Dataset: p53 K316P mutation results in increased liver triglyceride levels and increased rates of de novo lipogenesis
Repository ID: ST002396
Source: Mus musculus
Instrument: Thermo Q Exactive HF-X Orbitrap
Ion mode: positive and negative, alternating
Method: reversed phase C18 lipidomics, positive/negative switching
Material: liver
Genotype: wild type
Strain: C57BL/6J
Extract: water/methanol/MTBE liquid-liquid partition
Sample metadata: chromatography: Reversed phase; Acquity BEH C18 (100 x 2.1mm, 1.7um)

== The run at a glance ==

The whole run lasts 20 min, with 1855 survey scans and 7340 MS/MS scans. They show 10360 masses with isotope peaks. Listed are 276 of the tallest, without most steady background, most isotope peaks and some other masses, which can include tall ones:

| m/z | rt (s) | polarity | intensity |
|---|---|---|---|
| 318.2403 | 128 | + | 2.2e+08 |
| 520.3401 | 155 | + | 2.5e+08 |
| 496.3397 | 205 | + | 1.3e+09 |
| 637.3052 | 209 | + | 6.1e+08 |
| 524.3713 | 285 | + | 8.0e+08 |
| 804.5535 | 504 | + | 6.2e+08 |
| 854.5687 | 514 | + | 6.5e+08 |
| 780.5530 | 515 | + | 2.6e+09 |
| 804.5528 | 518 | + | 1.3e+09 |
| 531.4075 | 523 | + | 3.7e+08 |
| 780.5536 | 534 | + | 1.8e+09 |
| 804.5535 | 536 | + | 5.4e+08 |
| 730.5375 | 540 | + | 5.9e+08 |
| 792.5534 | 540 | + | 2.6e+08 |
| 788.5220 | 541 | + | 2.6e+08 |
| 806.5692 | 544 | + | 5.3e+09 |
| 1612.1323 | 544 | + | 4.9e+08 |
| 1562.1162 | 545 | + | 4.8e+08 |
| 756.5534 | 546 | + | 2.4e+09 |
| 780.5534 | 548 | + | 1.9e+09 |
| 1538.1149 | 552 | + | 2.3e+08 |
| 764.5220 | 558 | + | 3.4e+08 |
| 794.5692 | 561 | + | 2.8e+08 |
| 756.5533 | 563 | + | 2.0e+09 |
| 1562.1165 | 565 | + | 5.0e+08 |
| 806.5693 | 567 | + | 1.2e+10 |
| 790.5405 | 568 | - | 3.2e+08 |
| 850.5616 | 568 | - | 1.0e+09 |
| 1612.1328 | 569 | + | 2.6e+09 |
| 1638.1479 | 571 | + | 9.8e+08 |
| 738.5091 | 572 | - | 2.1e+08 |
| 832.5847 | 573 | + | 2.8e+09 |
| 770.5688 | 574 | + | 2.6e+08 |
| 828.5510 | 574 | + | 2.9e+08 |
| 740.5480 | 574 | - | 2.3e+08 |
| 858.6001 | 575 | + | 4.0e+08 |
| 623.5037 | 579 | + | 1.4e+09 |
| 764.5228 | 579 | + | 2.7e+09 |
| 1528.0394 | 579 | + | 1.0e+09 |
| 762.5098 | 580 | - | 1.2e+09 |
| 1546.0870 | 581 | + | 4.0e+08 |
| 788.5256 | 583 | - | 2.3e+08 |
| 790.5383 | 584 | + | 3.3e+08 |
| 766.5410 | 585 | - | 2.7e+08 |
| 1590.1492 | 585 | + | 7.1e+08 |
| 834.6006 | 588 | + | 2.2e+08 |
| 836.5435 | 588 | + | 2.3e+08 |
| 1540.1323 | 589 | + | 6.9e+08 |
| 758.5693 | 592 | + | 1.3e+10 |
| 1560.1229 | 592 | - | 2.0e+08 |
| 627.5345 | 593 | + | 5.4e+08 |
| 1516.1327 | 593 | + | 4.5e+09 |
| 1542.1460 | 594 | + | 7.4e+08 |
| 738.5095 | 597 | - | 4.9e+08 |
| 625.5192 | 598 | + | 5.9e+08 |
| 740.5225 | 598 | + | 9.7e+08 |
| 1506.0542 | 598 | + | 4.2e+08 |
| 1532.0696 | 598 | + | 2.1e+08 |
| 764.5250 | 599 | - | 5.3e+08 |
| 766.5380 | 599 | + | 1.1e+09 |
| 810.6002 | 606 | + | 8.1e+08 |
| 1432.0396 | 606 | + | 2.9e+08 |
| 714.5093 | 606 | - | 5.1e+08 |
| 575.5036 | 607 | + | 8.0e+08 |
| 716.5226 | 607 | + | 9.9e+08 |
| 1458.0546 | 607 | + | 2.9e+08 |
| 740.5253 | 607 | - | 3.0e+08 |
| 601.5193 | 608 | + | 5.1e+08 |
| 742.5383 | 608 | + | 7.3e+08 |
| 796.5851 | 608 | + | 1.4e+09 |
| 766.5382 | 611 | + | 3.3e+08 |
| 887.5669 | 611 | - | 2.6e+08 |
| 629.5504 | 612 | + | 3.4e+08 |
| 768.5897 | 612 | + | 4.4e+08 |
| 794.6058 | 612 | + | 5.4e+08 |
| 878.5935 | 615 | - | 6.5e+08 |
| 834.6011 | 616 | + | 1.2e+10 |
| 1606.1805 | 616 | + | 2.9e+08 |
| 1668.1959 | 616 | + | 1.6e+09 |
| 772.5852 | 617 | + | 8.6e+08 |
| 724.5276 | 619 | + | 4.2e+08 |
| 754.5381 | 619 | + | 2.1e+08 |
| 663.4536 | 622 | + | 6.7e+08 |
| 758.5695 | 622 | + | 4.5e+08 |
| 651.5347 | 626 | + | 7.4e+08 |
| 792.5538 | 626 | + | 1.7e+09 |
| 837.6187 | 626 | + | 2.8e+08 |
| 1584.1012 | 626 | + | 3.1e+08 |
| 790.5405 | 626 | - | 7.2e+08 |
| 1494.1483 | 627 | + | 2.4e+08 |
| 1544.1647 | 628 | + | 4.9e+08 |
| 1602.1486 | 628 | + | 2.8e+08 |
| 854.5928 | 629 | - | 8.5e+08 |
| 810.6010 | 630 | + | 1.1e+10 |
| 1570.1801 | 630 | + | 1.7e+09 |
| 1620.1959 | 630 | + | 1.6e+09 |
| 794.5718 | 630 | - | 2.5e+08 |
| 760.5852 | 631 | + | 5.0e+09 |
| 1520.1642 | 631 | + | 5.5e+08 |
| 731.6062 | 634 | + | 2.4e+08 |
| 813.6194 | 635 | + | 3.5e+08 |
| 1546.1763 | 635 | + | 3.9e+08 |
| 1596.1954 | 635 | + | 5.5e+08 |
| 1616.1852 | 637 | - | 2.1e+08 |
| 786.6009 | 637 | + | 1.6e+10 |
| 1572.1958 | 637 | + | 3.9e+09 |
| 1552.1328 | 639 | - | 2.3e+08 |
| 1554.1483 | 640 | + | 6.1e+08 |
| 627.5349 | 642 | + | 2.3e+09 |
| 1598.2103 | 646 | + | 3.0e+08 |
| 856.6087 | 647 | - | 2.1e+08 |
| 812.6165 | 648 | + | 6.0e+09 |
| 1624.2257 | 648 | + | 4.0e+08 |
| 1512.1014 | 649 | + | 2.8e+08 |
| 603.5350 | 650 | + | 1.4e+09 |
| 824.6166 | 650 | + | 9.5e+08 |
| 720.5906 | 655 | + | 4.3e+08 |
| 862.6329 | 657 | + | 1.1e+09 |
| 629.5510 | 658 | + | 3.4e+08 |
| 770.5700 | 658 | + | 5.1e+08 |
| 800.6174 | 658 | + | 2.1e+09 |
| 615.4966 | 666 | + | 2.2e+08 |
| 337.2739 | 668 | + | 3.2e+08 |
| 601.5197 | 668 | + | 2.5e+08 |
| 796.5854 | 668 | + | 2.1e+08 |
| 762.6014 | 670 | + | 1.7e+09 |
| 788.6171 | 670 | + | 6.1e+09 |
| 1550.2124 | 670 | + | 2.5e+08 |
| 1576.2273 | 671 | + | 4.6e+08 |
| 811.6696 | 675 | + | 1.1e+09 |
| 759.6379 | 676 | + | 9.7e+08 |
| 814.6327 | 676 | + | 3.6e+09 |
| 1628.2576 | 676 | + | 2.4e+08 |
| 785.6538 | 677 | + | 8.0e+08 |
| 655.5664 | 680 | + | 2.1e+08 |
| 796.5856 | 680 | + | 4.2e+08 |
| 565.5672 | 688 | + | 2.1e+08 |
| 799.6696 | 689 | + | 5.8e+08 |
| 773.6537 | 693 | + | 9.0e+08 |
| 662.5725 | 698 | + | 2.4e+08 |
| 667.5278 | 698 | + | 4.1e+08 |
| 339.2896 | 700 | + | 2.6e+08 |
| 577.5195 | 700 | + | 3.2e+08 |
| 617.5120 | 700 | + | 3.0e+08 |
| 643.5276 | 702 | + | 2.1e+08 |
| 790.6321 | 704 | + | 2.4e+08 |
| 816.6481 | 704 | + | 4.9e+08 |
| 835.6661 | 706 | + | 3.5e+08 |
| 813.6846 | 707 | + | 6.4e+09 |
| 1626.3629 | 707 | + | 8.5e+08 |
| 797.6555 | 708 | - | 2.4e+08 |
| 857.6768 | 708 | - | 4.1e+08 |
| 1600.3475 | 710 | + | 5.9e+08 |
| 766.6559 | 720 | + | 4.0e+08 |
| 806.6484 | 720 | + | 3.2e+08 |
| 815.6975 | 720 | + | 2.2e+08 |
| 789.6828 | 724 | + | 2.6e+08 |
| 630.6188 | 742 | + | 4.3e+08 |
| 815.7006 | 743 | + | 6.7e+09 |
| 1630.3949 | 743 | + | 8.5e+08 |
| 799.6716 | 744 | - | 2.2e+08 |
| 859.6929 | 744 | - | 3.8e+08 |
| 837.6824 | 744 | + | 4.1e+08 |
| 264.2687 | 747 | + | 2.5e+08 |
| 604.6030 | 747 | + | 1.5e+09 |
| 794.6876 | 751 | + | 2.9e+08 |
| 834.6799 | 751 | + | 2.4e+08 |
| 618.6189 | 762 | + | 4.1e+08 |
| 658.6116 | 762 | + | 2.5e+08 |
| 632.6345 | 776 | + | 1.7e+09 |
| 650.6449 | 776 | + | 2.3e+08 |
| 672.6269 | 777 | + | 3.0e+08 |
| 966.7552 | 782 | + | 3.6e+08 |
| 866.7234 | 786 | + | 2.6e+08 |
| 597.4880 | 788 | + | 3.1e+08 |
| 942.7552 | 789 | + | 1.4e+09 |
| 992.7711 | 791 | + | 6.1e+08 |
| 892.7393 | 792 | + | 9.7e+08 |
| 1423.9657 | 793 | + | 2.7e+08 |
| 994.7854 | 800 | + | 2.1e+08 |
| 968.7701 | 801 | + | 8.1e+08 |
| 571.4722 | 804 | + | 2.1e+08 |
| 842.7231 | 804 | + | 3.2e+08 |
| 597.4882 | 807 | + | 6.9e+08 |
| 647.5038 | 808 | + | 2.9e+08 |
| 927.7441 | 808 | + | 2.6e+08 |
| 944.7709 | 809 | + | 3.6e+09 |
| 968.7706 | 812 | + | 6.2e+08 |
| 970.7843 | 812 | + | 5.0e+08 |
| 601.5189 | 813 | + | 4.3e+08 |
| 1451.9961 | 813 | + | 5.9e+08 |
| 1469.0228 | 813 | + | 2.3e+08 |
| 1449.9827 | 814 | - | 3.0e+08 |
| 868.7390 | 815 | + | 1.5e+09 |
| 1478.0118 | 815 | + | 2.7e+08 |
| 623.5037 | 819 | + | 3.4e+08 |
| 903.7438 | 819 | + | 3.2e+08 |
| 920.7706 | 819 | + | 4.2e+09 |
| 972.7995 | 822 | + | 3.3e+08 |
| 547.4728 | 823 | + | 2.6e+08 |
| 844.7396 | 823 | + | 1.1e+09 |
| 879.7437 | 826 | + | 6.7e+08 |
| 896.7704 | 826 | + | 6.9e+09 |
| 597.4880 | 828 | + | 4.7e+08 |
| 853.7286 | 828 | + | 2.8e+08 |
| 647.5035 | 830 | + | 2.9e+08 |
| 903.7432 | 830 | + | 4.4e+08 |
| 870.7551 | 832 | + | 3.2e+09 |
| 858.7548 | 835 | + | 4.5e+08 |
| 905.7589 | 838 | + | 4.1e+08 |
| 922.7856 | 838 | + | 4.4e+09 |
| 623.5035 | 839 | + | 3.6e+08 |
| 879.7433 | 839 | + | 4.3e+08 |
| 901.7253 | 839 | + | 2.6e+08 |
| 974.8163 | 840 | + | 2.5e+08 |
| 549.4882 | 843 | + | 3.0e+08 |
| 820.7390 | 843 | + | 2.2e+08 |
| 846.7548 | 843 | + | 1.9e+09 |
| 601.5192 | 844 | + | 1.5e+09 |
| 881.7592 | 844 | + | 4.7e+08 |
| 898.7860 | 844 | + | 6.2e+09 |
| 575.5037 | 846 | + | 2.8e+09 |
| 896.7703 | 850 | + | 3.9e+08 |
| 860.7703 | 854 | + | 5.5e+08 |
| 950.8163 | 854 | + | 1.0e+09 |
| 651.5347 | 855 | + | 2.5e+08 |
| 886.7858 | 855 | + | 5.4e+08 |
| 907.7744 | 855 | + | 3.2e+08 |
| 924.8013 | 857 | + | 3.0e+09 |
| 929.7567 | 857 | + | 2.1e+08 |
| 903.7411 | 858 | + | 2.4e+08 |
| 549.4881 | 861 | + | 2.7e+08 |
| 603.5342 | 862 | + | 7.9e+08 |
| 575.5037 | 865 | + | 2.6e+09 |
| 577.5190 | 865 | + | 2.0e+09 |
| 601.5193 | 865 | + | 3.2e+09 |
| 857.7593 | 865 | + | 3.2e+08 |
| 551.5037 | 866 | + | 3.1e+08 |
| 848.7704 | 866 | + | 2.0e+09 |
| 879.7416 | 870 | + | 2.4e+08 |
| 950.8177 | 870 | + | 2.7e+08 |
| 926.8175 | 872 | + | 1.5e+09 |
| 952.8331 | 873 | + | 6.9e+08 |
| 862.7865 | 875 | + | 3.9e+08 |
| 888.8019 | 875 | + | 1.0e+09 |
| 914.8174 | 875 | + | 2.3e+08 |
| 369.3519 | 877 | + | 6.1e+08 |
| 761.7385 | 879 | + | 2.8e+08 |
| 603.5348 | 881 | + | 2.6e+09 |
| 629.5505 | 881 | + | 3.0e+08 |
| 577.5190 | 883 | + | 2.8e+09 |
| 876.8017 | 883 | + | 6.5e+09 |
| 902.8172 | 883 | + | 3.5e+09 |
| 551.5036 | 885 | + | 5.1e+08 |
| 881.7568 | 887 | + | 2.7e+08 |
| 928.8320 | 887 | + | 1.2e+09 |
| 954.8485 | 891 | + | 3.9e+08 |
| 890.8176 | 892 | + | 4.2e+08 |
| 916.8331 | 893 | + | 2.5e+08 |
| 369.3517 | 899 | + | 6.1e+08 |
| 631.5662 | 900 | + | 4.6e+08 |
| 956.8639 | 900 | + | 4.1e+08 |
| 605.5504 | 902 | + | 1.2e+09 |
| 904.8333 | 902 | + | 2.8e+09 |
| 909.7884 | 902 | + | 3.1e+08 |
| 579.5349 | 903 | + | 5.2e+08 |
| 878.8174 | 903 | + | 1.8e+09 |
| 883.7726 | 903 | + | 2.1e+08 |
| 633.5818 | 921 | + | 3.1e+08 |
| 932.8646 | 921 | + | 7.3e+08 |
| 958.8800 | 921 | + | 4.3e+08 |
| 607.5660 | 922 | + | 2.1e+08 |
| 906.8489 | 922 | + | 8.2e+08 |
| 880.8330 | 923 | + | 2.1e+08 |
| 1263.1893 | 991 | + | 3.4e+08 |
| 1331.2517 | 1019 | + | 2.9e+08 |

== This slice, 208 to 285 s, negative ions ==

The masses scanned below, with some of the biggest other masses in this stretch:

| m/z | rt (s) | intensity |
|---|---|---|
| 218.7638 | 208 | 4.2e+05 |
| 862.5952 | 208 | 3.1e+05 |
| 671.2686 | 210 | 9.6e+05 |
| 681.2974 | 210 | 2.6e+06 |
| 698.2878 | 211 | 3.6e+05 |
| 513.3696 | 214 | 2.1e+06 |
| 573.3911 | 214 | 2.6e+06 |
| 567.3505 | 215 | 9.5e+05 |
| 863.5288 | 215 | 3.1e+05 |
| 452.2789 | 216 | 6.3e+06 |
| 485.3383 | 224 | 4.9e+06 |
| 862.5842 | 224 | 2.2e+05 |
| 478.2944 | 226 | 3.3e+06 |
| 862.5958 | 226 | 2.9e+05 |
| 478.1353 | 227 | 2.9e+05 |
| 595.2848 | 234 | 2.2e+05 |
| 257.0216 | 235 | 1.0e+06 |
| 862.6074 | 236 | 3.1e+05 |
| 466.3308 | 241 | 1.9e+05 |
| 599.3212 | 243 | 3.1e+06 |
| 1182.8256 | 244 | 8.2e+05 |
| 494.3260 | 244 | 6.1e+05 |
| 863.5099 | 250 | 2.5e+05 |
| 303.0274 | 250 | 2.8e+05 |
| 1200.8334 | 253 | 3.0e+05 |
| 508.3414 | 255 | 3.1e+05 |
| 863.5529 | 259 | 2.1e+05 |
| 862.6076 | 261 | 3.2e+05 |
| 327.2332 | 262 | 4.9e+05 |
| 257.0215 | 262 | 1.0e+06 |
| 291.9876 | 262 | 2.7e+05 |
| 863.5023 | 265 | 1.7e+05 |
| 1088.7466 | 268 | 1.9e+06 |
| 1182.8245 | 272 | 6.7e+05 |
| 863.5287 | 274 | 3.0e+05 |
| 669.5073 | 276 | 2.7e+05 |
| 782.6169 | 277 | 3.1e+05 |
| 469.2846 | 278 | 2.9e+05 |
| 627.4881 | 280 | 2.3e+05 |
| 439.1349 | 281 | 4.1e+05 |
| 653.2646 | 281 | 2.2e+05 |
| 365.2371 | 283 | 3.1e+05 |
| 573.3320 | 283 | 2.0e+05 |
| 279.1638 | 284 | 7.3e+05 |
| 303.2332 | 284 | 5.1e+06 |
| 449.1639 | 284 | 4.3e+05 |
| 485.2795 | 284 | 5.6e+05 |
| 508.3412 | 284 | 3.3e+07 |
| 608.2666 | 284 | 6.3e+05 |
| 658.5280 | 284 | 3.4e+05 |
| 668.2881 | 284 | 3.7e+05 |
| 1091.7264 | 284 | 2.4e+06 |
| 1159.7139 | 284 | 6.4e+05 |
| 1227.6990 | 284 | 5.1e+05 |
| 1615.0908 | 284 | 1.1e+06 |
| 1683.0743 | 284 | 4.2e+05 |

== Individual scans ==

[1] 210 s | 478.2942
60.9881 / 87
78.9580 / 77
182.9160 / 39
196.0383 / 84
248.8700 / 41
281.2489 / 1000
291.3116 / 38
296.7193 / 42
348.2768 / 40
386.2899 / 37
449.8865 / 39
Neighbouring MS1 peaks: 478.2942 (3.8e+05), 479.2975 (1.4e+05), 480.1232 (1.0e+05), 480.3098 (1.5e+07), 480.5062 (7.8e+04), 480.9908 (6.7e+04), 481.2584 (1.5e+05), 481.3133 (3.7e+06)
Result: Lipid: LPE 18:1 (C23H46NO7P, [M-H]-).
Peak formulas, by exact mass: 281.2489 C18H33O2- | 196.0383 C5H11NO5P-

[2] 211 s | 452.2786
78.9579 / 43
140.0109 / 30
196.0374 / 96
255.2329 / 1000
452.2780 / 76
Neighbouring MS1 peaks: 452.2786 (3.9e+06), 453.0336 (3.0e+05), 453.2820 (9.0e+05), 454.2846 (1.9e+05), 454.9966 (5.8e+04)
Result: lysophosphatidylethanolamine; LPE 16:0; C21H44NO7P; [M-H]-.
Peak formulas, by exact mass: 452.2780 C21H43NO7P- (precursor) | 255.2329 C16H31O2-

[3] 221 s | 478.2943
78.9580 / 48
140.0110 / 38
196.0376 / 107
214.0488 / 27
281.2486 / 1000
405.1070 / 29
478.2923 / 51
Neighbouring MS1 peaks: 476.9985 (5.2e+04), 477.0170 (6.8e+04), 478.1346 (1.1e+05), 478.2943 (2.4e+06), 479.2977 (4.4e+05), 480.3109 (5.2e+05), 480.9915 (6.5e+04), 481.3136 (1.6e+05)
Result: Fragments are those of a lysophosphatidylethanolamine. Mass fits LPE 18:1, C23H46NO7P, as [M-H]-.
Peak formulas, by exact mass: 478.2923 C23H45NO7P- (precursor) | 281.2486 C18H33O2-

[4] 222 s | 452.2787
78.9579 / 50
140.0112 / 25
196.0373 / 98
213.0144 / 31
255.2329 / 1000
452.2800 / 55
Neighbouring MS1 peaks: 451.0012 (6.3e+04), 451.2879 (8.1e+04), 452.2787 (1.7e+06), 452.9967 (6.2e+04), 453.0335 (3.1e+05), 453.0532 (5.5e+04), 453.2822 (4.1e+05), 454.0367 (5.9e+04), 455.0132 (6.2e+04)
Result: lysophosphatidylethanolamine; LPE 16:0; C21H44NO7P; [M-H]-.
Peak formulas, by exact mass: 452.2800 C21H43NO7P- (precursor) | 255.2329 C16H31O2-

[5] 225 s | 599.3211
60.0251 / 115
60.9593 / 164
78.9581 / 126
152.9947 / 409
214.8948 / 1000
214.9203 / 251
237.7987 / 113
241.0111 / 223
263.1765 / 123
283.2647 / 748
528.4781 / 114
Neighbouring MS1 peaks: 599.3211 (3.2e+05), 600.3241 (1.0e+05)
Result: Fragments are those of a lysophosphatidylinositol. Mass fits LPI 18:0, C27H53O12P, as [M-H]-. The spectrum gives chain length, not branching or attachment site.
Peak formulas, by exact mass: 283.2647 C18H35O2-

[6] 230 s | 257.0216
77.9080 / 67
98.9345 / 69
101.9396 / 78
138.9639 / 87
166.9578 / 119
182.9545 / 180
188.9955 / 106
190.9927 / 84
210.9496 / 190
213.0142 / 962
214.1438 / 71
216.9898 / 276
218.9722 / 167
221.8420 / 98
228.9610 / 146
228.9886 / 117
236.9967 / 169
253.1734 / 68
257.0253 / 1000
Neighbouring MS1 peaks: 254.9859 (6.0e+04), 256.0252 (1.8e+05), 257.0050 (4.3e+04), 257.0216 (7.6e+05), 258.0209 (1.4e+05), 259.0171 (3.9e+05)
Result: Likely nickel adduct ion: NiC6H16N2O3Cl-. (p = 0.73)

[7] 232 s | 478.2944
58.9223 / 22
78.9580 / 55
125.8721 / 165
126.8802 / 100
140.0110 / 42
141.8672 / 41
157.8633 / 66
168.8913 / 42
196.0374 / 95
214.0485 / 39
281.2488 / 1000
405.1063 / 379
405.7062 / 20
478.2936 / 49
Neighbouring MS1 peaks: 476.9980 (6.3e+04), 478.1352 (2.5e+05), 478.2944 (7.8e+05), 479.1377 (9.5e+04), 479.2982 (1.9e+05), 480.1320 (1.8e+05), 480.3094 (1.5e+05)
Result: Lipid: LPE 18:1 (C23H46NO7P, [M-H]-).
Peak formulas, by exact mass: 478.2936 C23H45NO7P- (precursor) | 281.2488 C18H33O2-

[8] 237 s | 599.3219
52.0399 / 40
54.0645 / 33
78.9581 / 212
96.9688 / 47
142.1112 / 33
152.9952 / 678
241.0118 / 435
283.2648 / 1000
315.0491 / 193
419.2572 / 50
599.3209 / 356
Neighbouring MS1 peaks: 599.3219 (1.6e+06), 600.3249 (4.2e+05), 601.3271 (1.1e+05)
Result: LPI 18:0, C27H53O12P, [M-H]-; lysophosphatidylinositol by its class-specific fragments.
Peak formulas, by exact mass: 599.3209 C27H52O12P- (precursor) | 419.2572 C21H40O6P- | 315.0491 C9H16O10P- | 283.2648 C18H35O2- | 241.0118 C6H10O8P-

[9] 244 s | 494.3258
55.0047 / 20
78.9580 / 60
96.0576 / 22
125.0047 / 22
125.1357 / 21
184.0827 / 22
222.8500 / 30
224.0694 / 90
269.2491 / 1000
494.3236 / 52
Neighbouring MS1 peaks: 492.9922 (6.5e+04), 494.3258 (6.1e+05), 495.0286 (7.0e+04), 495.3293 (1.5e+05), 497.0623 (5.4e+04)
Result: Likely formula C24H50NO7P ([M-H]-, ion C24H49NO7P-). (p = 0.90).
Peak formulas, by exact mass: 494.3236 C24H49NO7P- (precursor) | 269.2491 C17H33O2- | 224.0694 C7H15NO5P-

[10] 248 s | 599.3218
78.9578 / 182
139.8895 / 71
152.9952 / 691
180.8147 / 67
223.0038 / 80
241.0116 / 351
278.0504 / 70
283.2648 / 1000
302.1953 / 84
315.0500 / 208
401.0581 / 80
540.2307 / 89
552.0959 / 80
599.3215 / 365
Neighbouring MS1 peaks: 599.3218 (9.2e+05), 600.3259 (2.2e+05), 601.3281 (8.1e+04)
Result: Fragments are those of a lysophosphatidylinositol. Mass fits LPI 18:0, C27H53O12P, as [M-H]-.
Peak formulas, by exact mass: 599.3215 C27H52O12P- (precursor) | 315.0500 C9H16O10P- | 283.2648 C18H35O2-

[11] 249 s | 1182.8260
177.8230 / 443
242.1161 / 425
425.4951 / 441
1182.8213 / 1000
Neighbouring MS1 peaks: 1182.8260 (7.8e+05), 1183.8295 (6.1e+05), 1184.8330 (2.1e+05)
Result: Tentative composition C62H108N11O11-. This ion alone may not settle the call.

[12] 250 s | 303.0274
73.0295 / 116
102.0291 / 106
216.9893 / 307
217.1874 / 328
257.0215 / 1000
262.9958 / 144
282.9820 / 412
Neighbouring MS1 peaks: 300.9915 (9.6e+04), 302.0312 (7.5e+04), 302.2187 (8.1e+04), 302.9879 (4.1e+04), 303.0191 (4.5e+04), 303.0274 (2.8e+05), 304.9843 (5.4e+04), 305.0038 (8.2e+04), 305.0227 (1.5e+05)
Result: Mass differences fit CH2O2 to 257.0215. Low-mass fragments fit 73.0295 C3H5O2-. Formula: undetermined. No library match.

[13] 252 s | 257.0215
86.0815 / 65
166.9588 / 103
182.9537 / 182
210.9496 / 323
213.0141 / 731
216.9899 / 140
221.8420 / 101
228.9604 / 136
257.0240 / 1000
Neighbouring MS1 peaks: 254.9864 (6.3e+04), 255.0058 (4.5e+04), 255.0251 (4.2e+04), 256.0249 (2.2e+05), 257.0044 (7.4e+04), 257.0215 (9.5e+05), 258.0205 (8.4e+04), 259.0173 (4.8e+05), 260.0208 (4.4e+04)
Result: Likely nickel adduct ion: NiC6H16N2O3Cl-. (p = 0.73)

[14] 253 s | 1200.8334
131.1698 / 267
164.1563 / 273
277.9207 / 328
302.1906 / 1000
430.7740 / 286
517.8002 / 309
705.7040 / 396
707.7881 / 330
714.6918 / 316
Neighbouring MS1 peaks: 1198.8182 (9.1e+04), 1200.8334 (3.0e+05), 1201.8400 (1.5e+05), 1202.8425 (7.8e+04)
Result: Likely formula C62H111N11O12 ([M-H]-, ion C62H110N11O12-). (p = 0.72).
Peak formulas, by exact mass: 714.6918 C46H88N3O2- | 707.7881 C46H99N4-

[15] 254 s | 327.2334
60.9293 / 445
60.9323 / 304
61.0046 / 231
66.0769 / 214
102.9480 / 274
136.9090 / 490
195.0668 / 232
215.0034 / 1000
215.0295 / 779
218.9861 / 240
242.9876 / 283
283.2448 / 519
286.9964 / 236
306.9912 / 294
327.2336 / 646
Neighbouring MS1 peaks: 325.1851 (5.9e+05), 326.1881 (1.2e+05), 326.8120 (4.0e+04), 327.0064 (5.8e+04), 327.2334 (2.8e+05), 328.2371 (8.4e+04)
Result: The ion is C22H31O2-. This scan alone may not settle the call. Much of the strong signal is not assigned to this ion.

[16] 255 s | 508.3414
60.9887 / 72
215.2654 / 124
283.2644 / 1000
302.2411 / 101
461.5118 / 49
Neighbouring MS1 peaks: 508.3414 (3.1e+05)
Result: Tentative composition C25H51NO7P-. (p = 0.88). Likely class: Glycerophospholipids.
Structure candidates for C25H52NO7P [M-H]-, most likely first: CCCCCCCCCCCCCCCCCC(=O)OCC(O)COP(=O)(O)OCCN(C)C 12% | CCCCCCCCCCCCCCCCCC(=O)OC(CO)COP(=O)(O)OCCN(C)C 5% | other 83%
Peak formulas, by exact mass: 283.2644 C18H35O2-

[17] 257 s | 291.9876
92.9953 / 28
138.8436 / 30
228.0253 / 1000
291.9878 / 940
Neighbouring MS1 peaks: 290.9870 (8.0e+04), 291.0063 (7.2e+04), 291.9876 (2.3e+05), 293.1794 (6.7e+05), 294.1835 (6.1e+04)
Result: Tentative composition C8H4F6NO2S-. (p = 0.61).
Structure candidates for C8H5F6NO2S [M-H]-, most likely first: 3,5-bis(trifluoromethyl)benzenesulfonamide, NS(=O)(=O)c1cc(C(F)(F)F)cc(C(F)(F)F)c1 35% | other 65%
Peak formulas, by exact mass: 291.9878 C8H4F6NO2S- (precursor) | 228.0253 C8H4F6N- loss of O2S

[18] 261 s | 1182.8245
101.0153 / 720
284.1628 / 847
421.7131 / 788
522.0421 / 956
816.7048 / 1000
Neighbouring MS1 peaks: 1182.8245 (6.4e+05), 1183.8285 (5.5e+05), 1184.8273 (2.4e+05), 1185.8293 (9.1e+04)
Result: Tentative composition C62H108N11O11-. This ion alone may not settle the call. (p = 0.66)

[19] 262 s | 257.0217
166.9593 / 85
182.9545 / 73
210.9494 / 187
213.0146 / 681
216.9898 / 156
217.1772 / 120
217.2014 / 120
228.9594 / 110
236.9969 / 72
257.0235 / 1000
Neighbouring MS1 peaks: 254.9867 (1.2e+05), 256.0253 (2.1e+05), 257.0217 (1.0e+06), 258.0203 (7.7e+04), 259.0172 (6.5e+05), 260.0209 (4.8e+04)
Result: Likely nickel adduct ion: NiC6H16N2O3Cl-. (p = 0.73)

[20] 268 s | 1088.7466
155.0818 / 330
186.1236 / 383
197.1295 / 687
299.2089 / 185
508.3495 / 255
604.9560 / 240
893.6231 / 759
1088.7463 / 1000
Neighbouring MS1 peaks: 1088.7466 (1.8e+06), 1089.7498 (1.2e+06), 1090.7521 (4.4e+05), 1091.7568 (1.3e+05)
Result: Tentative composition C55H98N11O11-. (p = 0.53).
Structure candidates for C55H99N11O11 [M-H]-, most likely first: CCC(C)C=CC(=O)N1CCCC1C(=O)NC(CC(C)C)C(=O)NC(C(=O)NC(C)(C)C(=O)NC(CC(C)C)C(=O)NC(CC(C)C)C(=O)NC(C)(C)C(=O)NC(C)(C)C(=O)NCCC(=O)NC(C)CNC)C(O)C(C)C 39% | other 61%
Peak formulas, by exact mass: 1088.7463 C55H98N11O11- (precursor) | 197.1295 C10H17N2O2- | 155.0818 C5H9N5O-•

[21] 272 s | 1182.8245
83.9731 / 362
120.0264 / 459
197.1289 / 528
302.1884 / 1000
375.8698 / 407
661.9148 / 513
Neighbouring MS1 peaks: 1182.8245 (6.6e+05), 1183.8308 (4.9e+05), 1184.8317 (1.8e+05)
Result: Tentative composition C62H108N11O11-. This ion alone may not settle the call. Much of the strong signal is not assigned to this ion.

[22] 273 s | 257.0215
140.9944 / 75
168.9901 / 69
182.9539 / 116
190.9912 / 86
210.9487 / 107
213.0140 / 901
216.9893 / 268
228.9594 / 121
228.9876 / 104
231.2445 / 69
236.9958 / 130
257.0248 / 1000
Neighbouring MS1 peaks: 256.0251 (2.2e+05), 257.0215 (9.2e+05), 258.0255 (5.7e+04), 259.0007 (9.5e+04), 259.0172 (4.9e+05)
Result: Likely nickel adduct ion: NiC6H16N2O3Cl-. This scan alone may not settle the call. (p = 0.71)

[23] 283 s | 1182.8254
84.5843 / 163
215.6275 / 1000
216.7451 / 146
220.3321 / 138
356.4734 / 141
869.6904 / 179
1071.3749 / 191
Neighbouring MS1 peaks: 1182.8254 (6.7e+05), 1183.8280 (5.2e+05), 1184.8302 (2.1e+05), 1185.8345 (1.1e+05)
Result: Tentative composition C62H108N11O11-. This ion alone may not settle the call. Much of the strong signal is not assigned to this ion.

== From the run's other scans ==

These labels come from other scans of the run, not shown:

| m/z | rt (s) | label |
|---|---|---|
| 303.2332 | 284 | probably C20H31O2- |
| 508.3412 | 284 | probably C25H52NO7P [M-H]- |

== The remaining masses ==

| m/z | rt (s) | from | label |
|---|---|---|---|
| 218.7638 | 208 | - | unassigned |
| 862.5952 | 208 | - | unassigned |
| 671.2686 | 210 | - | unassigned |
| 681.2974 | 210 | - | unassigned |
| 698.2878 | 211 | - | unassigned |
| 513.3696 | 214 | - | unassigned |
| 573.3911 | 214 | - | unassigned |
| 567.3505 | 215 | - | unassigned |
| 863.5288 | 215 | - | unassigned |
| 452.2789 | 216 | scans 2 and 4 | LPE 16:0, C21H44NO7P [M-H]- |
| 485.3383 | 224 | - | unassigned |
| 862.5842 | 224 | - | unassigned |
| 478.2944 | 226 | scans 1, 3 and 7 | LPE 18:1, C23H46NO7P [M-H]- |
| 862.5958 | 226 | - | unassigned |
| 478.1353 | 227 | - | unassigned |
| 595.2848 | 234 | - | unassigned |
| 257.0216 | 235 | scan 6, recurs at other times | probably a nickel adduct ion (perhaps background, or a peak's tail) |
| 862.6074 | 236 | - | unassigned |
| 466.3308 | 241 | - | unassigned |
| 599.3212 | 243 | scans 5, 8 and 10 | LPI 18:0, C27H53O12P [M-H]- |
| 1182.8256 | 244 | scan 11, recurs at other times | tentatively C62H108N11O11- (perhaps background, or a peak's tail) |
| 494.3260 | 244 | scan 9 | probably C24H50NO7P [M-H]- |
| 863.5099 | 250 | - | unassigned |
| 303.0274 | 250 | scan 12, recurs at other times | unassigned (perhaps background, or a peak's tail) |
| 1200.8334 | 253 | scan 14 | probably C62H111N11O12 [M-H]- |
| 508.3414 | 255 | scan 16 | tentatively C25H51NO7P- |
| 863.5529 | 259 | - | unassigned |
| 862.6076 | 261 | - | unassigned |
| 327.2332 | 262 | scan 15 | probably C22H31O2- (the spectrum may be mixed) |
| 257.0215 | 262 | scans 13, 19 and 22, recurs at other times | probably a nickel adduct ion (perhaps background, or a peak's tail) |
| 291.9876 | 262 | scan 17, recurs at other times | tentatively C8H4F6NO2S- (perhaps background, or a peak's tail) |
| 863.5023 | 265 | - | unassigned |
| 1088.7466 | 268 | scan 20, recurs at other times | tentatively C55H98N11O11- (perhaps background, or a peak's tail) |
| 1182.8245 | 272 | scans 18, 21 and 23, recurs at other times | tentatively C62H108N11O11- (perhaps background, or a peak's tail) |
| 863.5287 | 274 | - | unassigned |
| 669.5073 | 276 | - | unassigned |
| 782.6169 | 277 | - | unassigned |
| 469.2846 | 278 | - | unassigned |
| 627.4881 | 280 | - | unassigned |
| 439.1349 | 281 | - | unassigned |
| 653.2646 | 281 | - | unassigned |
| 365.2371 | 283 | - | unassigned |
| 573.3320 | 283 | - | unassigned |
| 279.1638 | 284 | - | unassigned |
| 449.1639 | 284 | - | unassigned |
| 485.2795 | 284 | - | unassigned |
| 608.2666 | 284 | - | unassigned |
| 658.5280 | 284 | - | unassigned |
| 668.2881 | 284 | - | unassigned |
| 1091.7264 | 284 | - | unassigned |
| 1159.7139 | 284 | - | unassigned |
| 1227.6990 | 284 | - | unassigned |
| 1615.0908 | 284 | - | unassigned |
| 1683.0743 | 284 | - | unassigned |